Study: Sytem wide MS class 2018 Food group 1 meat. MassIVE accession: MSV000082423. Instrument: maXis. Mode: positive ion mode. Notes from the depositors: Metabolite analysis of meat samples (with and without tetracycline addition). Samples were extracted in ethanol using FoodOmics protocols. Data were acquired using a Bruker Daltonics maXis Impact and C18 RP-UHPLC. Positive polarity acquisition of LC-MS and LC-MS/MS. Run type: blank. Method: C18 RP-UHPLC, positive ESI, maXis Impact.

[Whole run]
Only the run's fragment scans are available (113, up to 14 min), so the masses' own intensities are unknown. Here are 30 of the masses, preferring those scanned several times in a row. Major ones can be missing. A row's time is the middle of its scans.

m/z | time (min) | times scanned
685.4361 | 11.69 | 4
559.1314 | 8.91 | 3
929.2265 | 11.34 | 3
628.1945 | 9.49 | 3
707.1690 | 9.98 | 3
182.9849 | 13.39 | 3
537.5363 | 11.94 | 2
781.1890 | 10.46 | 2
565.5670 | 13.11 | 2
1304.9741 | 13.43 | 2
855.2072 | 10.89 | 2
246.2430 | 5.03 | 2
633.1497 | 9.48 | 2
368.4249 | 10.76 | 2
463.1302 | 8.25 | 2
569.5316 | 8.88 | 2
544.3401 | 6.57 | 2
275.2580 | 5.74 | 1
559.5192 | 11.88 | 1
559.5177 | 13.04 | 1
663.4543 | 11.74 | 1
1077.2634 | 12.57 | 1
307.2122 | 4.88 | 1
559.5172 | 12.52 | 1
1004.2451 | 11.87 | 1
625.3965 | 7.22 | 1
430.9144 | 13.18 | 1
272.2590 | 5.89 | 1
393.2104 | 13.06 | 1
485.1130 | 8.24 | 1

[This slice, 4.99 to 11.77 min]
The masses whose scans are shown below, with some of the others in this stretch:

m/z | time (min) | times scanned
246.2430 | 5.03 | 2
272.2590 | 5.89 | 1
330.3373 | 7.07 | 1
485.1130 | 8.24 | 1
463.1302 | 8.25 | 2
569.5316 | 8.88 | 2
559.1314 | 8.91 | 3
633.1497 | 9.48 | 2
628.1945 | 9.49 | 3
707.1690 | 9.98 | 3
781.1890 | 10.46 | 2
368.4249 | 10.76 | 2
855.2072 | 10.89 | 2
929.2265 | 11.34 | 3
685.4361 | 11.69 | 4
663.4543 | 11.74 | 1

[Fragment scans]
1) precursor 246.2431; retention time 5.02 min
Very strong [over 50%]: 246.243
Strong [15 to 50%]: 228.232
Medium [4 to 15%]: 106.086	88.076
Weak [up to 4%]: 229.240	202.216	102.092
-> Ion formula C14H32NO2+; adduct and structure open. Confidence 1.00.
Annotated peaks: m/z 202.216 C12H28NO+ loss of C2H4O; m/z 228.232 C14H30NO+ loss of H2O; m/z 246.243 C14H32NO2+ precursor

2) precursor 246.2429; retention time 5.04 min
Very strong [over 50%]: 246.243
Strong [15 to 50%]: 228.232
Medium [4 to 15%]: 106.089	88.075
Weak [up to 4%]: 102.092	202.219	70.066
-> Ion formula C14H32NO2+; adduct and structure open. Confidence 1.00.
Annotated peaks: m/z 228.232 C14H30NO+ loss of H2O; m/z 246.243 C14H32NO2+ precursor

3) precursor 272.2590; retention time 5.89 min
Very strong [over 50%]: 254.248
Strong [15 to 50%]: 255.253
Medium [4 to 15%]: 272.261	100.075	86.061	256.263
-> Ion C16H34NO2+, likely [M+H]+ of C16H33NO2; structure open. Confidence 0.81.
Annotated peaks: m/z 100.075 C5H10NO+; m/z 254.248 C16H32NO+ loss of H2O; m/z 272.261 C16H34NO2+ precursor
Candidates for C16H33NO2 [M+H]+, with the chance of each: CCCCCCCCCCCCN1CCOC(O)C1 (in silico), p=0.11; other, p=0.89

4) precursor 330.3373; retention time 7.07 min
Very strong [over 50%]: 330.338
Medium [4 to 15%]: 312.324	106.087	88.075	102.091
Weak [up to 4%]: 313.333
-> Ion formula C20H44NO2+; adduct and structure open. Confidence 1.00.
Annotated peaks: m/z 312.324 C20H42NO+ loss of H2O; m/z 330.338 C20H44NO2+ precursor

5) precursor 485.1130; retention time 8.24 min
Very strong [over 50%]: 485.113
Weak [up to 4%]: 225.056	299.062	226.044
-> Ion formula C23H21F3N2NaO3S+; adduct and structure open. Another ion of the same compound would help confirm this. Confidence 0.90.
Annotated peaks: m/z 226.044 C12H7F2NNa+; m/z 485.113 C23H21F3N2NaO3S+ precursor

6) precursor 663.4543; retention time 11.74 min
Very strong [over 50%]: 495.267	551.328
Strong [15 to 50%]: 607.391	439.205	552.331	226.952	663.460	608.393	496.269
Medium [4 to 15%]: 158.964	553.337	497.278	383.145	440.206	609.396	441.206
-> Neutral formula C42H63O4P ([M+H]+); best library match Tris(2,4-di-tert-butylphenyl)phosphate, SMILES CC(C)(C)c1ccc(OP(=O)(Oc2ccc(C(C)(C)C)cc2C(C)(C)C)Oc2ccc(C(C)(C)C)cc2C(C)(C)C)c(C(C)(C)C)c1.
Annotated peaks: m/z 439.205 C26H32O4P+; m/z 495.267 C30H40O4P+; m/z 551.328 C34H48O4P+; m/z 607.391 C38H56O4P+ loss of C4H8; m/z 663.460 C42H64O4P+ precursor

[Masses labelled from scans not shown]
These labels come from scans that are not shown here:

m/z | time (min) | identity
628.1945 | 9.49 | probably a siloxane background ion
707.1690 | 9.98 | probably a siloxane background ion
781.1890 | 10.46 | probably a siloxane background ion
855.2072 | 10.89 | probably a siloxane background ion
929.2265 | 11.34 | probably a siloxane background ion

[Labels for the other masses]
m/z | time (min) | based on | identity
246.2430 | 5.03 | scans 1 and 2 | C14H32NO2+
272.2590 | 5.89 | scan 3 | probably C16H33NO2 [M+H]+
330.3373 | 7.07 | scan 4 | C20H44NO2+
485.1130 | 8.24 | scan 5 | probably C23H21F3N2NaO3S+
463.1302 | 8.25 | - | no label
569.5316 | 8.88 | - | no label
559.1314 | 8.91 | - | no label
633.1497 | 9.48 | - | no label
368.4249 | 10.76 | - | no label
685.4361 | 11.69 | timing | probably [M+Na]+ of the molecule that gives 663.4543 (putatively Tris(2,4-di-tert-butylphenyl)phosphate), usually a lab contaminant
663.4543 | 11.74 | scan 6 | putatively Tris(2,4-di-tert-butylphenyl)phosphate, C42H63O4P [M+H]+, usually a lab contaminant

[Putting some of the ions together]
- At 11.74 min, 2 masses probably come from one molecule, putatively Tris(2,4-di-tert-butylphenyl)phosphate (C42H63O4P), usually a lab contaminant: 663.4543 [M+H]+ and 685.4361 [M+Na]+.